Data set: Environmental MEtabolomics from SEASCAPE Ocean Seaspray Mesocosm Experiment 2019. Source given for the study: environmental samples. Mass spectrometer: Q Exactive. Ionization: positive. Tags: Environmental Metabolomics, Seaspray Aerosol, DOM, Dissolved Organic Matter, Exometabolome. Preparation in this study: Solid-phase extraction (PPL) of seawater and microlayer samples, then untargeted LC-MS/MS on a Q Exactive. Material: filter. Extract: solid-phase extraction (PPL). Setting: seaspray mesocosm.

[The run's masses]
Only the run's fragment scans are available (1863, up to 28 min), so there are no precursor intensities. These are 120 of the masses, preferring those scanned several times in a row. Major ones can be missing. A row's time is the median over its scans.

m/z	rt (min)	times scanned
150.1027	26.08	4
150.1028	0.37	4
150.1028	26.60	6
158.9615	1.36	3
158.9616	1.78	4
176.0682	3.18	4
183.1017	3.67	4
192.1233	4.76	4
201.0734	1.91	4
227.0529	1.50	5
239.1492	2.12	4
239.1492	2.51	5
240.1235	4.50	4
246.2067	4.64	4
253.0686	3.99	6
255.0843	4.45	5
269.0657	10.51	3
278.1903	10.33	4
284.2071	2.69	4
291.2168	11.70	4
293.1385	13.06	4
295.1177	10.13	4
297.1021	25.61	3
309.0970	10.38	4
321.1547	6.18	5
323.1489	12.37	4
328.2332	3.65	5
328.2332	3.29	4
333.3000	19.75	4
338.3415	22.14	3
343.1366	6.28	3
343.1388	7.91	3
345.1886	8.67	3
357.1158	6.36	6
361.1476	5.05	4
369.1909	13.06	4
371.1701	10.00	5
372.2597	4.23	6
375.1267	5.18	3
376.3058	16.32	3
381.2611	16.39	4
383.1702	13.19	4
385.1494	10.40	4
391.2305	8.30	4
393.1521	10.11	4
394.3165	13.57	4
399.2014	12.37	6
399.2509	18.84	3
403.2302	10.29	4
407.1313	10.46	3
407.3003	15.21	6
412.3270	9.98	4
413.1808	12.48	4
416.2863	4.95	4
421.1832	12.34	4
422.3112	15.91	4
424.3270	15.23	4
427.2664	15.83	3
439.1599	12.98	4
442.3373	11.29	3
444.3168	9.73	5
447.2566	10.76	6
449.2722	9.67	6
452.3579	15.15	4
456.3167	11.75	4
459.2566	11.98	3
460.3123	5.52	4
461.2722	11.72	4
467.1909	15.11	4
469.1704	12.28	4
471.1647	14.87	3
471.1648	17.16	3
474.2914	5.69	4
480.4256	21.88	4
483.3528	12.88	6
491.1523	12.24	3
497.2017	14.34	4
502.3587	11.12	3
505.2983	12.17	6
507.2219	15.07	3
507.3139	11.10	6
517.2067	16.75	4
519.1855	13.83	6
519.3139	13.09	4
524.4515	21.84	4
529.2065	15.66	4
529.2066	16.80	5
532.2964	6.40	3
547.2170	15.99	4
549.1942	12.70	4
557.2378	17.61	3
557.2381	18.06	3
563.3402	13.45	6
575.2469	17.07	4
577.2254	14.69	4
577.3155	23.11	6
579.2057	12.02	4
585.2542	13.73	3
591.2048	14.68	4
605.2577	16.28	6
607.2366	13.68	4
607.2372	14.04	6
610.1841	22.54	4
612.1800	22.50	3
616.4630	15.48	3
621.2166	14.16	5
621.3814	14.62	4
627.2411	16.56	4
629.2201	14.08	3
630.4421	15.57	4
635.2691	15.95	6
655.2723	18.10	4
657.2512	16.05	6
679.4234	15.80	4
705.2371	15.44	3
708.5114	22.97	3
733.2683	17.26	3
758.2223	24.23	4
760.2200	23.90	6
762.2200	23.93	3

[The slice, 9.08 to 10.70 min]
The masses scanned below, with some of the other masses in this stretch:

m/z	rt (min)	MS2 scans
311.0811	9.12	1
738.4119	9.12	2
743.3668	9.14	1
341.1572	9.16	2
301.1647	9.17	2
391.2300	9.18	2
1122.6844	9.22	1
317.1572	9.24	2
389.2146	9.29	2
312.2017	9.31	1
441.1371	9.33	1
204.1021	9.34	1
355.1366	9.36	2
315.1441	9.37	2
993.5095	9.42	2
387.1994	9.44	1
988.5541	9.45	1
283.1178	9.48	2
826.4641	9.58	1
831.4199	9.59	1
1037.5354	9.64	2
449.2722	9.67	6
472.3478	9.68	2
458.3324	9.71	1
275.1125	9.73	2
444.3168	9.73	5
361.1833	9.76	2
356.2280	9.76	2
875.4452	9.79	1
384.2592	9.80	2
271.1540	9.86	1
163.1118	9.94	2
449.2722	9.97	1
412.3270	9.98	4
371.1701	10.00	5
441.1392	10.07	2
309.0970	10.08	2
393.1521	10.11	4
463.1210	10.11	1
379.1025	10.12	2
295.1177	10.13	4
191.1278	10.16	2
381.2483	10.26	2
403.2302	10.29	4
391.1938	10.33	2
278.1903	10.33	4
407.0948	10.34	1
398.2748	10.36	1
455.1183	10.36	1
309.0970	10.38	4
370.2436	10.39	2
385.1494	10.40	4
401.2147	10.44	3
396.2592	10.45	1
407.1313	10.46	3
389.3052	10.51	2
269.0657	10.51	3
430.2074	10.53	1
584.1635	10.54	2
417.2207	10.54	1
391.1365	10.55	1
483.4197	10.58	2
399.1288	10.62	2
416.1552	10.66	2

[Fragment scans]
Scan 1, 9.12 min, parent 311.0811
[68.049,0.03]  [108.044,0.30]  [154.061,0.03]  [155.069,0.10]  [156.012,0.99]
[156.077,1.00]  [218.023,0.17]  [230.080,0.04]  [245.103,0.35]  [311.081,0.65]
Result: [M+H]+, C12H14N4O4S, COc1cc(NS(=O)(=O)c2ccc(N)cc2)nc(OC)n1, Sulfadimethoxine [level 2]. Belongs to Benzene and substituted derivatives.
Annotated peaks: 108.044: C6H6NO+; 154.061: C6H8N3O2+ (*Nc1cc(OC)nc(OC)n1); 155.069: C6H9N3O2+•; 156.012: C6H6NO2S+ (*S(=O)(=O)c1ccc(N)cc1); 156.077: C6H10N3O2+ (*Nc1cc(OC)nc(OC)n1); 218.023: C6H8N3O4S+ (*S(=O)(=O)Nc1cc(OC)nc(OC)n1); 245.103: C12H13N4O2+; 311.081: C12H15N4O4S+ (precursor)

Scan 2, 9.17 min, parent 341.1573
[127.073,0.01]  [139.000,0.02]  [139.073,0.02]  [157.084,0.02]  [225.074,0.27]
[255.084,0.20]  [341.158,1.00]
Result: Ion C15H26NaO7+, likely [M+Na]+ of C15H26O7; structure open. Confidence 1.00. Likely class: Fatty Acyls.
Annotated peaks: 139.000: C4H4NaO4+; 139.073: C6H12NaO2+; 157.084: C6H14NaO3+; 225.074: C9H14NaO5+; 255.084: C10H16NaO6+; 341.158: C15H26NaO7+ (precursor)
Ranked candidates for C15H26O7 [M+Na]+: 11% CCC(CO)(CO)COC(=O)C=CC(=O)OCC(C)(C)CO (in silico); 89% not listed

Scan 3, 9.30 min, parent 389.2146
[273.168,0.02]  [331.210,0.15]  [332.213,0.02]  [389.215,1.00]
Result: Ion C17H34NaO8+, likely [M+Na]+ of C17H34O8; structure open. Confidence 0.99.
Annotated peaks: 273.168: C12H26NaO5+; 331.210: C15H32NaO6+; 389.215: C17H34NaO8+ (precursor)
Ranked candidates for C17H34O8 [M+Na]+: 9% CC(O)COC(C)COC(C)COC(C)COC(C)COCC(=O)O (in silico); 7% CC(CO)OCC(C)OCC(C)OCC(C)OCC(C)OCC(=O)O (in silico); 84% not listed

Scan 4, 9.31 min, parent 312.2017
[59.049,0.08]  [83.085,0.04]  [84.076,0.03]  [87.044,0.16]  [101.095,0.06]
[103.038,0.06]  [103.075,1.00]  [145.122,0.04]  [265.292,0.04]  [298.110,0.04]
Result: Ion C13H30NO7+, likely [M+NH4]+ of C13H26O7; structure open. This ion alone may not settle the call. Confidence 0.73.
Annotated peaks: 59.049: C3H7O+; 87.044: C4H7O2+; 101.095: C6H13O+; 103.038: C4H7O3+; 103.075: C5H11O2+

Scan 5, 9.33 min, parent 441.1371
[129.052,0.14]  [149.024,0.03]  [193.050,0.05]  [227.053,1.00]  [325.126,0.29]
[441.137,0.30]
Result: Ion C18H26NaO11+, likely [M+Na]+ of C18H26O11; structure open. Confidence 0.99. Likely class: Carboxylic acids and derivatives.
Annotated peaks: 129.052: C4H10NaO3+; 193.050: C10H9O4+; 227.053: C8H12NaO6+; 325.126: C14H22NaO7+; 441.137: C18H26NaO11+ (precursor)

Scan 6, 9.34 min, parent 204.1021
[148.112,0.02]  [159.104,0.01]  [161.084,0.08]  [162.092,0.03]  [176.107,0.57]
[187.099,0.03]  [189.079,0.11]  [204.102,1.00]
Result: The ion is C12H14NO2+. Confidence 1.00.
Annotated peaks: 161.084: C10H11NO+•; 162.092: C10H12NO+; 176.107: C11H14NO+; 189.079: C11H11NO2+•; 204.102: C12H14NO2+ (precursor)

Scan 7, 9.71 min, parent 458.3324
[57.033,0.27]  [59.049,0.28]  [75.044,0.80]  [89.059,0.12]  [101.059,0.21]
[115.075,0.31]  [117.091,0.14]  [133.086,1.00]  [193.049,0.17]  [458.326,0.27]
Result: Ion C21H48NO9+, likely [M+NH4]+ of C21H44O9; structure open. Confidence 0.93.
Annotated peaks: 57.033: C3H5O+; 59.049: C3H7O+; 75.044: C3H7O2+; 89.059: C4H9O2+; 101.059: C5H9O2+; 115.075: C6H11O2+; 117.091: C6H13O2+; 133.086: C6H13O3+
Ranked candidates for C21H44O9 [M+NH4]+: 19% CC(O)COC(C)COCC(COCC(C)OCC(C)O)OCC(C)OCC(C)O; 11% CC(CO)OCC(C)OCC(C)OCC(C)OCC(C)OCC(C)OCC(O)CO; 70% not listed

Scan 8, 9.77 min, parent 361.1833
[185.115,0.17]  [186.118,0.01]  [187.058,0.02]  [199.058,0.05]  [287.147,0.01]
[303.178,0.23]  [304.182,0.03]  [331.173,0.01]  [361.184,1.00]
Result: Ion C15H30NaO8+, likely [M+Na]+ of C15H30O8; structure open. Confidence 0.95.
Annotated peaks: 185.115: C8H18NaO3+; 187.058: C6H12NaO5+; 199.058: C7H12NaO5+; 303.178: C13H28NaO6+; 331.173: C14H28NaO7+; 361.184: C15H30NaO8+ (precursor)

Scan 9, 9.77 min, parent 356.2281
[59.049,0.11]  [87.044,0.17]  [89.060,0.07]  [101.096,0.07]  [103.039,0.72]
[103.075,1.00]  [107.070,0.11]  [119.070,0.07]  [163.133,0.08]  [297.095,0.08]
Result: Elutes with scan 8, and the two masses fit one molecule, C15H30O8, as [M+Na]+ there and [M+NH4]+ here. That would make the ion C15H34NO8+.
Annotated peaks: 59.049: C3H7O+; 87.044: C4H7O2+; 89.060: C4H9O2+; 101.096: C6H13O+; 103.039: C4H7O3+; 103.075: C5H11O2+; 107.070: C4H11O3+; 119.070: C5H11O3+; 163.133: C8H19O3+

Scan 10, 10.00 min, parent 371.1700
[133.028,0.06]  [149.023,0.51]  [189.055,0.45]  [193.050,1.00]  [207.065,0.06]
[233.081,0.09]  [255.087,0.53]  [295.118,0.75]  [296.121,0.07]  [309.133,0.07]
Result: Ion C18H27O8+, likely [M+H]+ of C18H26O8; structure open. Confidence 0.97. Likely class: Benzene and substituted derivatives.
Annotated peaks: 133.028: C8H5O2+; 149.023: C8H5O3+; 189.055: C11H9O3+; 193.050: C10H9O4+; 207.065: C11H11O4+; 255.087: C12H15O6+; 295.118: C15H19O6+; 309.133: C16H21O6+

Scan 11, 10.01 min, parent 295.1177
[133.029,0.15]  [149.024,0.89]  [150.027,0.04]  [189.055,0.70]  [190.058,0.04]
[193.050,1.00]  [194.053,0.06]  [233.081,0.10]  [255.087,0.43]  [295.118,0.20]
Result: The ion is C15H19O6+. Confidence 0.99. Likely class: Benzene and substituted derivatives.
Annotated peaks: 133.029: C8H5O2+; 149.024: C8H5O3+; 189.055: C11H9O3+; 193.050: C10H9O4+; 233.081: C13H13O4+; 255.087: C12H15O6+; 295.118: C15H19O6+ (precursor)

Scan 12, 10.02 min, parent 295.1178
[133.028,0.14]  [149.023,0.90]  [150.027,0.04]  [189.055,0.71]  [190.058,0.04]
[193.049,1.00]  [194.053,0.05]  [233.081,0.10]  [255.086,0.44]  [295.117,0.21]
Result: The ion is C15H19O6+. Confidence 0.99. Likely class: Benzene and substituted derivatives.
Annotated peaks: 133.028: C8H5O2+; 149.023: C8H5O3+; 189.055: C11H9O3+; 193.049: C10H9O4+; 233.081: C13H13O4+; 255.086: C12H15O6+; 295.117: C15H19O6+ (precursor)

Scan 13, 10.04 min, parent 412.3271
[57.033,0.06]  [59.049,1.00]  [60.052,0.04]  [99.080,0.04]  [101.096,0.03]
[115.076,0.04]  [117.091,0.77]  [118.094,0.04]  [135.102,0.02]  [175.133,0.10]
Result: Ion C20H46NO7+, likely [M+NH4]+ of C20H42O7; structure open. Confidence 0.99. Likely class: Organooxygen compounds.
Annotated peaks: 57.033: C3H5O+; 59.049: C3H7O+; 99.080: C6H11O+; 117.091: C6H13O2+; 175.133: C9H19O3+
Ranked candidates for C20H42O7 [M+NH4]+: 24% CCOC(C)COC(C)COC(C)COC(C)COC(C)COC(C)CO; 20% CCOCC(C)OCC(C)OCC(C)OCC(C)OCC(C)OCC(C)O; 56% not listed

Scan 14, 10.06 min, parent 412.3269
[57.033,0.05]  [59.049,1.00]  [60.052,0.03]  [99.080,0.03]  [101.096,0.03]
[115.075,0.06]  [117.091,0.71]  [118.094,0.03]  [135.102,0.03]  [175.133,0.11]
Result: Ion C20H46NO7+, likely [M+NH4]+ of C20H42O7; structure open. Confidence 0.99. Likely class: Organooxygen compounds.
Annotated peaks: 57.033: C3H5O+; 59.049: C3H7O+; 115.075: C6H11O2+; 117.091: C6H13O2+; 175.133: C9H19O3+
Ranked candidates for C20H42O7 [M+NH4]+: 24% CCOC(C)COC(C)COC(C)COC(C)COC(C)COC(C)CO; 20% CCOCC(C)OCC(C)OCC(C)OCC(C)OCC(C)OCC(C)O; 56% not listed

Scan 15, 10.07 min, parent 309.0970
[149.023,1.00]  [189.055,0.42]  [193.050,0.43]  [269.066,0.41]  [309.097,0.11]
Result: The ion is C15H17O7+. Confidence 0.99.
Annotated peaks: 149.023: C8H5O3+; 189.055: C11H9O3+; 193.050: C10H9O4+; 269.066: C12H13O7+; 309.097: C15H17O7+ (precursor)

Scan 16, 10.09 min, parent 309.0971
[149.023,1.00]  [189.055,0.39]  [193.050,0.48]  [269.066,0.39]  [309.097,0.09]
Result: The ion is C15H17O7+. Confidence 0.99.
Annotated peaks: 149.023: C8H5O3+; 189.055: C11H9O3+; 193.050: C10H9O4+; 269.066: C12H13O7+; 309.097: C15H17O7+ (precursor)

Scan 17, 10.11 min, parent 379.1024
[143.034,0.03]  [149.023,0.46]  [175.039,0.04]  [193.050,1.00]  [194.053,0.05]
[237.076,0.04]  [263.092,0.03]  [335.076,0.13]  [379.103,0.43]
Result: Best ion formula, uncertain: C18H19O9+. Confidence 0.76.
Annotated peaks: 149.023: C8H5O3+; 193.050: C10H9O4+; 237.076: C12H13O5+; 335.076: C16H15O8+; 379.103: C18H19O9+ (precursor)

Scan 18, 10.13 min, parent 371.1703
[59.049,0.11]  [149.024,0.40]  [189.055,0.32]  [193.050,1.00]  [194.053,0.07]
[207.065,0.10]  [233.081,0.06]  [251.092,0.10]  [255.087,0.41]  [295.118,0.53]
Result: Ion C18H27O8+, likely [M+H]+ of C18H26O8; structure open. Confidence 0.97. Likely class: Benzene and substituted derivatives.
Annotated peaks: 59.049: C3H7O+; 149.024: C8H5O3+; 189.055: C11H9O3+; 193.050: C10H9O4+; 207.065: C11H11O4+; 251.092: C13H15O5+; 255.087: C12H15O6+; 295.118: C15H19O6+

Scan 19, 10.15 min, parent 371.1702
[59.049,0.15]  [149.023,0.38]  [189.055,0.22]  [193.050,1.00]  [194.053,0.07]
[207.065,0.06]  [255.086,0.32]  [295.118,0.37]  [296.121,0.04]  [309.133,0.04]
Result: Ion C18H27O8+, likely [M+H]+ of C18H26O8; structure open. Confidence 0.97. Likely class: Benzene and substituted derivatives.
Annotated peaks: 59.049: C3H7O+; 149.023: C8H5O3+; 189.055: C11H9O3+; 193.050: C10H9O4+; 207.065: C11H11O4+; 255.086: C12H15O6+; 295.118: C15H19O6+; 309.133: C16H21O6+

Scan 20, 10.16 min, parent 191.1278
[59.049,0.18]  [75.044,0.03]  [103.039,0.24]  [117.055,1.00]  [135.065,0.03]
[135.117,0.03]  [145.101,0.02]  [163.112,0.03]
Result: Ion C9H19O4+, likely [M+H]+ of C9H18O4; structure open. Confidence 0.95.
Annotated peaks: 59.049: C3H7O+; 103.039: C4H7O3+; 117.055: C5H9O3+

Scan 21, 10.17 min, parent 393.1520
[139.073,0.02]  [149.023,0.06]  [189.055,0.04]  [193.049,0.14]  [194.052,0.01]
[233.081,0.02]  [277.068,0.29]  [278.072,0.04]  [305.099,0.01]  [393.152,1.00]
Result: Ion C18H26NaO8+, likely [M+Na]+ of C18H26O8; structure open. Confidence 0.97. Likely class: Benzene and substituted derivatives.
Annotated peaks: 139.073: C6H12NaO2+; 149.023: C8H5O3+; 189.055: C11H9O3+; 193.049: C10H9O4+; 233.081: C13H13O4+; 277.068: C12H14NaO6+; 393.152: C18H26NaO8+ (precursor)

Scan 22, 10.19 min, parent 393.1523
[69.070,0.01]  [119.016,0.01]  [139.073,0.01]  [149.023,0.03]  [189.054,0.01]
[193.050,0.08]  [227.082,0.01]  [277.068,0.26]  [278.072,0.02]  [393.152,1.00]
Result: Ion C18H26NaO8+, likely [M+Na]+ of C18H26O8; structure open. Confidence 0.98. Likely class: Benzene and substituted derivatives.
Annotated peaks: 69.070: C5H9+; 139.073: C6H12NaO2+; 149.023: C8H5O3+; 193.050: C10H9O4+; 277.068: C12H14NaO6+; 393.152: C18H26NaO8+ (precursor)

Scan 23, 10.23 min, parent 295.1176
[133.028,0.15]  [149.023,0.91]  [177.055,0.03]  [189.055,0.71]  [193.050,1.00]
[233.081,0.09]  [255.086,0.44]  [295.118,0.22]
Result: The ion is C15H19O6+. Confidence 0.99. Likely class: Benzene and substituted derivatives.
Annotated peaks: 133.028: C8H5O2+; 149.023: C8H5O3+; 189.055: C11H9O3+; 193.050: C10H9O4+; 233.081: C13H13O4+; 255.086: C12H15O6+; 295.118: C15H19O6+ (precursor)

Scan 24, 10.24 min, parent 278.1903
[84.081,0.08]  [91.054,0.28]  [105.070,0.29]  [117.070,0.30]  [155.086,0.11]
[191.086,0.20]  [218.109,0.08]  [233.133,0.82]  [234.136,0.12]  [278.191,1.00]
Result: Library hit: Amitriptyline; C20H23N; [M+H]+; CN(C)CCC=C1c2ccccc2CCc2ccccc21. (Benzenoids > Dibenzocycloheptenes).
Annotated peaks: 84.081: C5H10N+; 91.054: C7H7+ benzyl/tropylium; 105.070: C8H9+; 117.070: C9H9+; 155.086: C12H11+; 191.086: C15H11+; 233.133: C18H17+; 278.191: C20H24N+ (precursor)

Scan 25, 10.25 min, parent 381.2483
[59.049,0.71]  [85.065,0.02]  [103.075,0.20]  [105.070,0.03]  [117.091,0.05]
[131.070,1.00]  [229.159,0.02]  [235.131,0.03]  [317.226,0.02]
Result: Ion C18H37O8+, likely [M+H]+ of C18H36O8; structure open. Confidence 0.96. Likely class: Organooxygen compounds.
Annotated peaks: 59.049: C3H7O+; 103.075: C5H11O2+; 117.091: C6H13O2+; 131.070: C6H11O3+
Ranked candidates for C18H36O8 [M+H]+: 18% CC(O)COC(C)COC(C)COC(C)COC(C)COC(C)C(=O)O (in silico); 5% CC(O)COC(C)COC(C)COC(C)C(=O)OC(C)COC(C)CO; 3% CC(O)COC(C)COC(C)COC(C)COC(C)COCCC(=O)O; 74% not listed

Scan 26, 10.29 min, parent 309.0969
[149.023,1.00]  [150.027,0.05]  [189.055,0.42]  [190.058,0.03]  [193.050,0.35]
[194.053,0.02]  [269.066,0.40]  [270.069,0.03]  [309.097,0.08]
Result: The ion is C15H17O7+. Confidence 0.99.
Annotated peaks: 149.023: C8H5O3+; 189.055: C11H9O3+; 193.050: C10H9O4+; 269.066: C12H13O7+; 309.097: C15H17O7+ (precursor)

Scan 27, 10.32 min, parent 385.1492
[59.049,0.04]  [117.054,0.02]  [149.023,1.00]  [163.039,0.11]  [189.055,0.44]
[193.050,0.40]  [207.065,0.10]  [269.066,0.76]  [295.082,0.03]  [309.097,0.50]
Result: Ion C18H25O9+, likely [M+H]+ of C18H24O9; structure open. Confidence 0.94. Likely class: Benzene and substituted derivatives.
Annotated peaks: 149.023: C8H5O3+; 163.039: C9H7O3+; 189.055: C11H9O3+; 193.050: C10H9O4+; 207.065: C11H11O4+; 269.066: C12H13O7+; 309.097: C15H17O7+

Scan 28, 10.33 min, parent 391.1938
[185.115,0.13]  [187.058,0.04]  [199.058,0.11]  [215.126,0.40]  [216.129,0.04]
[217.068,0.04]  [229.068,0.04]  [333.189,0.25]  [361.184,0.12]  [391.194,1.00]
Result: Ion C16H32NaO9+, likely [M+Na]+ of C16H32O9; structure open. Confidence 0.81.
Annotated peaks: 185.115: C8H18NaO3+; 187.058: C6H12NaO5+; 199.058: C7H12NaO5+; 215.126: C9H20NaO4+; 217.068: C7H14NaO6+; 229.068: C8H14NaO6+; 333.189: C14H30NaO7+; 361.184: C15H30NaO8+; 391.194: C16H32NaO9+ (precursor)

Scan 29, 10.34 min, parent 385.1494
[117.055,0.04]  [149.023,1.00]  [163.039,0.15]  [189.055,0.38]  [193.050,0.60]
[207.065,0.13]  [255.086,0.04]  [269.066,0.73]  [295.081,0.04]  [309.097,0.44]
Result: Ion C18H25O9+, likely [M+H]+ of C18H24O9; structure open. Confidence 0.93. Likely class: Benzene and substituted derivatives.
Annotated peaks: 117.055: C5H9O3+; 149.023: C8H5O3+; 163.039: C9H7O3+; 189.055: C11H9O3+; 193.050: C10H9O4+; 207.065: C11H11O4+; 269.066: C12H13O7+; 309.097: C15H17O7+

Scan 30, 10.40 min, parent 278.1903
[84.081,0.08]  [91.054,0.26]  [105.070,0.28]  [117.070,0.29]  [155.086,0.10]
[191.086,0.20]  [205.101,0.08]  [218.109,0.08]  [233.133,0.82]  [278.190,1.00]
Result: [M+H]+, C20H23N, CN(C)CCC=C1c2ccccc2CCc2ccccc21, Amitriptyline [level 2]. Compound class: Benzenoids / Dibenzocycloheptenes.
Annotated peaks: 84.081: C5H10N+; 91.054: C7H7+ benzyl/tropylium; 105.070: C8H9+; 117.070: C9H9+; 155.086: C12H11+; 191.086: C15H11+; 205.101: C16H13+ (*C=C1c2ccccc2CCc2ccccc21); 233.133: C18H17+; 278.190: C20H24N+ (precursor)

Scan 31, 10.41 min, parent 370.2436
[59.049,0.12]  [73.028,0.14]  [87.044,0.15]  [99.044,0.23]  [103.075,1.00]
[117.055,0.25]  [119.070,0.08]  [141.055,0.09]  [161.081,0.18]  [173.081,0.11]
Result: Ion C16H36NO8+, likely [M+NH4]+ of C16H32O8; structure open. Confidence 0.98.
Annotated peaks: 59.049: C3H7O+; 73.028: C3H5O2+; 87.044: C4H7O2+; 99.044: C5H7O2+; 103.075: C5H11O2+; 117.055: C5H9O3+; 119.070: C5H11O3+; 141.055: C7H9O3+; 161.081: C7H13O4+; 173.081: C8H13O4+

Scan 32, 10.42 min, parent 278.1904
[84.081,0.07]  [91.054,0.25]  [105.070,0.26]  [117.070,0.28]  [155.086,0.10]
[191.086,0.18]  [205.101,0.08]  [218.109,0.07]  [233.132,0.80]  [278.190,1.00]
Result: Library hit: Amitriptyline; C20H23N; [M+H]+; CN(C)CCC=C1c2ccccc2CCc2ccccc21. A positional isomer or stereoisomer could give the same spectrum. (Benzenoids > Dibenzocycloheptenes).
Annotated peaks: 84.081: C5H10N+; 91.054: C7H7+ benzyl/tropylium; 105.070: C8H9+; 117.070: C9H9+; 155.086: C12H11+; 191.086: C15H11+; 205.101: C16H13+ (*C=C1c2ccccc2CCc2ccccc21); 233.132: C18H17+; 278.190: C20H24N+ (precursor)

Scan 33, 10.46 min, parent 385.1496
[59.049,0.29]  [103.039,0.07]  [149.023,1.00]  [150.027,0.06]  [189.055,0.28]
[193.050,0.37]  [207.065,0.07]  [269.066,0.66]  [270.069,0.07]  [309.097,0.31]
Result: Ion C18H25O9+, likely [M+H]+ of C18H24O9; structure open. Confidence 0.94. Likely class: Benzene and substituted derivatives.
Annotated peaks: 59.049: C3H7O+; 103.039: C4H7O3+; 149.023: C8H5O3+; 189.055: C11H9O3+; 193.050: C10H9O4+; 207.065: C11H11O4+; 269.066: C12H13O7+; 309.097: C15H17O7+

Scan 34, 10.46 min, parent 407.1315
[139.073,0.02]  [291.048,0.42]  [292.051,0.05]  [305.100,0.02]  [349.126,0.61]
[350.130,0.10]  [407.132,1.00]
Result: Appears at about the same time as scan 27, and together they fit one molecule, C18H24O9, as [M+H]+ there and [M+Na]+ here. That would make the ion C18H24NaO9+.
Annotated peaks: 291.048: C12H12NaO7+; 349.126: C16H22NaO7+; 407.132: C18H24NaO9+ (precursor)

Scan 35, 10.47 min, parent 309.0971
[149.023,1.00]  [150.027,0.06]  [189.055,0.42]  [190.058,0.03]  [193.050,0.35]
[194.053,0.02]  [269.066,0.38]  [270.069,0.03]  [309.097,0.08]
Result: The ion is C15H17O7+. Confidence 0.99.
Annotated peaks: 149.023: C8H5O3+; 189.055: C11H9O3+; 193.050: C10H9O4+; 269.066: C12H13O7+; 309.097: C15H17O7+ (precursor)

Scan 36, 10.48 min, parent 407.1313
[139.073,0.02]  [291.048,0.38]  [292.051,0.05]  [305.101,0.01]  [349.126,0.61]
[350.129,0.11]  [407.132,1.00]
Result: Elutes with scan 27, and together they fit one molecule, C18H24O9, as [M+H]+ there and [M+Na]+ here. So this ion is probably C18H24NaO9+.
Annotated peaks: 291.048: C12H12NaO7+; 349.126: C16H22NaO7+; 407.132: C18H24NaO9+ (precursor)

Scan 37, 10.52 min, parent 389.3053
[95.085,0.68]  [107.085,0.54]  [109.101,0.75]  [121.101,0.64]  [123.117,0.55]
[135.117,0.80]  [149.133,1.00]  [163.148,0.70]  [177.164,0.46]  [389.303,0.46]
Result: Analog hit: Lithocholic acid | CC(CCC(=O)O)C1CCC2C3CCC4CC(O)CCC4(C)C3CCC12C | [M+H-H2O]+ | delta +30.0106 | +CH2O. Ion formula C25H41O3+. Treat the relationship as a lead only.
Annotated peaks: 95.085: C7H11+; 107.085: C8H11+; 109.101: C8H13+; 121.101: C9H13+; 123.117: C9H15+; 135.117: C10H15+; 149.133: C11H17+; 163.148: C12H19+; 177.164: C13H21+; 389.303: C25H41O3+ (precursor)

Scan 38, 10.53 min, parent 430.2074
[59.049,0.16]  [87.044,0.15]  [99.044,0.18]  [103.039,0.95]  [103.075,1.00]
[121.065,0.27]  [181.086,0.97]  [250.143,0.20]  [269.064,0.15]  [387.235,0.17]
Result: Mass differences fit C6H12O6 to 250.143. Tentative formulas, best first: C20H32NO9+ 0.77. Assuming C20H32NO9+: assigned product ions: 250.143 C14H20NO3+, 181.086 C10H13O3+, 121.065 C8H9O+, 103.075 C5H11O2+, 103.039 C4H7O3+, 99.044 C5H7O2+, 87.044 C4H7O2+, 59.049 C3H7O+.

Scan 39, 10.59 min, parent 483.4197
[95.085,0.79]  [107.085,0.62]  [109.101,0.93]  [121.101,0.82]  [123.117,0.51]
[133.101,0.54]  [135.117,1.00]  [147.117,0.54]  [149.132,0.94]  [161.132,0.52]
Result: The ion is C33H55O2+. Confidence 0.97.
Annotated peaks: 95.085: C7H11+; 107.085: C8H11+; 109.101: C8H13+; 121.101: C9H13+; 123.117: C9H15+; 133.101: C10H13+; 135.117: C10H15+; 147.117: C11H15+; 149.132: C11H17+; 161.132: C12H17+

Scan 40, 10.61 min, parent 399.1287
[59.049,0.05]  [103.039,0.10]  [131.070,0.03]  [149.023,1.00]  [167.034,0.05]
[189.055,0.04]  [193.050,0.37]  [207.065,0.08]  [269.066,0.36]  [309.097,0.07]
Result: The ion is C18H23O10+. Confidence 0.98.
Annotated peaks: 59.049: C3H7O+; 103.039: C4H7O3+; 149.023: C8H5O3+; 167.034: C8H7O4+; 193.050: C10H9O4+; 207.065: C11H11O4+; 269.066: C12H13O7+; 309.097: C15H17O7+

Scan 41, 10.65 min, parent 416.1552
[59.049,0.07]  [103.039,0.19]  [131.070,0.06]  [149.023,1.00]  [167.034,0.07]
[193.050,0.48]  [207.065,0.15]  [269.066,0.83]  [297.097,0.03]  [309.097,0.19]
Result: Ion C18H26NO10+, likely [M+NH4]+ of C18H22O10; structure open. Confidence 0.94.
Annotated peaks: 59.049: C3H7O+; 103.039: C4H7O3+; 131.070: C6H11O3+; 149.023: C8H5O3+; 167.034: C8H7O4+; 193.050: C10H9O4+; 207.065: C11H11O4+; 269.066: C12H13O7+; 309.097: C15H17O7+

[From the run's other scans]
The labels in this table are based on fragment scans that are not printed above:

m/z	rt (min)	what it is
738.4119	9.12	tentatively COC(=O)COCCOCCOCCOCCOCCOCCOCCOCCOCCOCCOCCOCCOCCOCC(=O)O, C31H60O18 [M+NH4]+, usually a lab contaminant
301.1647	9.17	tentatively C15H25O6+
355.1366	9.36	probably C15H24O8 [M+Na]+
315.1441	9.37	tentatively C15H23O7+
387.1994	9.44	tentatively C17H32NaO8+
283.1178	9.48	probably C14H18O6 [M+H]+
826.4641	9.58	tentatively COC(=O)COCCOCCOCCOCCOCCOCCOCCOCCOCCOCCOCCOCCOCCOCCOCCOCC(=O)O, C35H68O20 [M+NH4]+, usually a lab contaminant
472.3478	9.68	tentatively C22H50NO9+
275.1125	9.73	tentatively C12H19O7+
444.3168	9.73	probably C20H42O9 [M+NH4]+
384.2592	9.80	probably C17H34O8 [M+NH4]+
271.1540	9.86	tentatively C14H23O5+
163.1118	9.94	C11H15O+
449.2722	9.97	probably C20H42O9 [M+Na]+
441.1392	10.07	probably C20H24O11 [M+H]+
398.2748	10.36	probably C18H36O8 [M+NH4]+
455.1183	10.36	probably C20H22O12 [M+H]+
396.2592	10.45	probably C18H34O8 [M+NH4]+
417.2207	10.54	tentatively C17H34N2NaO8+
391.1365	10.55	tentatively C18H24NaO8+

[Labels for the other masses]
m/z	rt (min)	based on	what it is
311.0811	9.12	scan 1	putatively Sulfadimethoxine, C12H14N4O4S [M+H]+, often an added standard
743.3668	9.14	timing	probably [M+Na]+ of the molecule that gives 738.4119 (C31H60O18), usually a lab contaminant
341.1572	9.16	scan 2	probably C15H26O7 [M+Na]+
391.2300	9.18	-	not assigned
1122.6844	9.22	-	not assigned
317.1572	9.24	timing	probably [M+Na]+ of the molecule that gives 312.2017 (C13H26O7)
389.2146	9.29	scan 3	probably C17H34O8 [M+Na]+
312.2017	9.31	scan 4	probably C13H26O7 [M+NH4]+
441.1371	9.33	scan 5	probably C18H26O11 [M+Na]+
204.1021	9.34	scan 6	C12H14NO2+
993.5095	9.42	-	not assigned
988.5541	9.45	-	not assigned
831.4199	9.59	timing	probably [M+Na]+ of the molecule that gives 826.4641 (C35H68O20), usually a lab contaminant
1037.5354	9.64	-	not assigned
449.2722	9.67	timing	probably [M+Na]+ of the molecule that gives 444.3168 (C20H42O9)
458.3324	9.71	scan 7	probably C21H44O9 [M+NH4]+
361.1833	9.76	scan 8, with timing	probably [M+Na]+ of the molecule that gives 356.2280 (C15H30O8)
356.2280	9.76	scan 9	probably C15H30O8 [M+NH4]+
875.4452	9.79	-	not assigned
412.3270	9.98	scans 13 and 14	probably C20H42O7 [M+NH4]+
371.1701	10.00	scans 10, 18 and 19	probably C18H26O8 [M+H]+
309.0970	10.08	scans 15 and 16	C15H17O7+
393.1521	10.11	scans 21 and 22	probably C18H26O8 [M+Na]+
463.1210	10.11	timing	probably [M+Na]+ of the molecule that gives 441.1392 (C20H24O11)
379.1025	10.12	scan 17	tentatively C18H19O9+
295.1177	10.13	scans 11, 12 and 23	C15H19O6+
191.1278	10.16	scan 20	probably C9H18O4 [M+H]+
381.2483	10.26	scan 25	probably C18H36O8 [M+H]+
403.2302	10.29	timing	probably [M+Na]+ of the molecule that gives 381.2483 (C18H36O8)
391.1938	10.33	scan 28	probably C16H32O9 [M+Na]+
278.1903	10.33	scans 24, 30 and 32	putatively Amitriptyline, C20H23N [M+H]+
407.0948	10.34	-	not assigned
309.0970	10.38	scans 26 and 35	C15H17O7+
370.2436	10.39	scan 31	probably C16H32O8 [M+NH4]+
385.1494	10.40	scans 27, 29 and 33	probably C18H24O9 [M+H]+
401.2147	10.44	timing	probably [M+Na]+ of the molecule that gives 396.2592 (C18H34O8)
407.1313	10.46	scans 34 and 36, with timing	probably [M+Na]+ of the molecule that gives 385.1494 (C18H24O9)
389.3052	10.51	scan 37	C25H41O3+
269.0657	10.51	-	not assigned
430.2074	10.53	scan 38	not assigned
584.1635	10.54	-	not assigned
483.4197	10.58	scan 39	C33H55O2+
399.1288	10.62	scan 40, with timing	probably [M+H]+ of the molecule that gives 416.1552 (C18H22O10)
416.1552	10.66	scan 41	probably C18H22O10 [M+NH4]+

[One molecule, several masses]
- At 9.12 min, 2 masses probably come from one molecule, tentatively COC(=O)COCCOCCOCCOCCOCCOCCOCCOCCOCCOCCOCCOCCOCCOCC(=O)O (C31H60O18), usually a lab contaminant: 738.4119 [M+NH4]+ and 743.3668 [M+Na]+.
- At 9.31 min, 2 masses probably come from one molecule, C13H26O7: 312.2017 [M+NH4]+ and 317.1572 [M+Na]+.
- At 9.58 min, 2 masses probably come from one molecule, tentatively COC(=O)COCCOCCOCCOCCOCCOCCOCCOCCOCCOCCOCCOCCOCCOCCOCCOCC(=O)O (C35H68O20), usually a lab contaminant: 826.4641 [M+NH4]+ and 831.4199 [M+Na]+.
- At 9.73 min, 2 masses probably come from one molecule, C20H42O9: 444.3168 [M+NH4]+ and 449.2722 [M+Na]+.
- At 9.76 min, 2 masses probably come from one molecule, C15H30O8: 356.2280 [M+NH4]+ and 361.1833 [M+Na]+.
- At 10.07 min, 2 masses probably come from one molecule, C20H24O11: 441.1392 [M+H]+ and 463.1210 [M+Na]+.
- At 10.26 min, 2 masses probably come from one molecule, C18H36O8: 381.2483 [M+H]+ and 403.2302 [M+Na]+.
- At 10.40 min, 2 masses probably come from one molecule, C18H24O9: 385.1494 [M+H]+ and 407.1313 [M+Na]+.
- At 10.45 min, 2 masses probably come from one molecule, C18H34O8: 396.2592 [M+NH4]+ and 401.2147 [M+Na]+.
- At 10.66 min, 2 masses probably come from one molecule, C18H22O10: 416.1552 [M+NH4]+ and 399.1288 [M+H]+.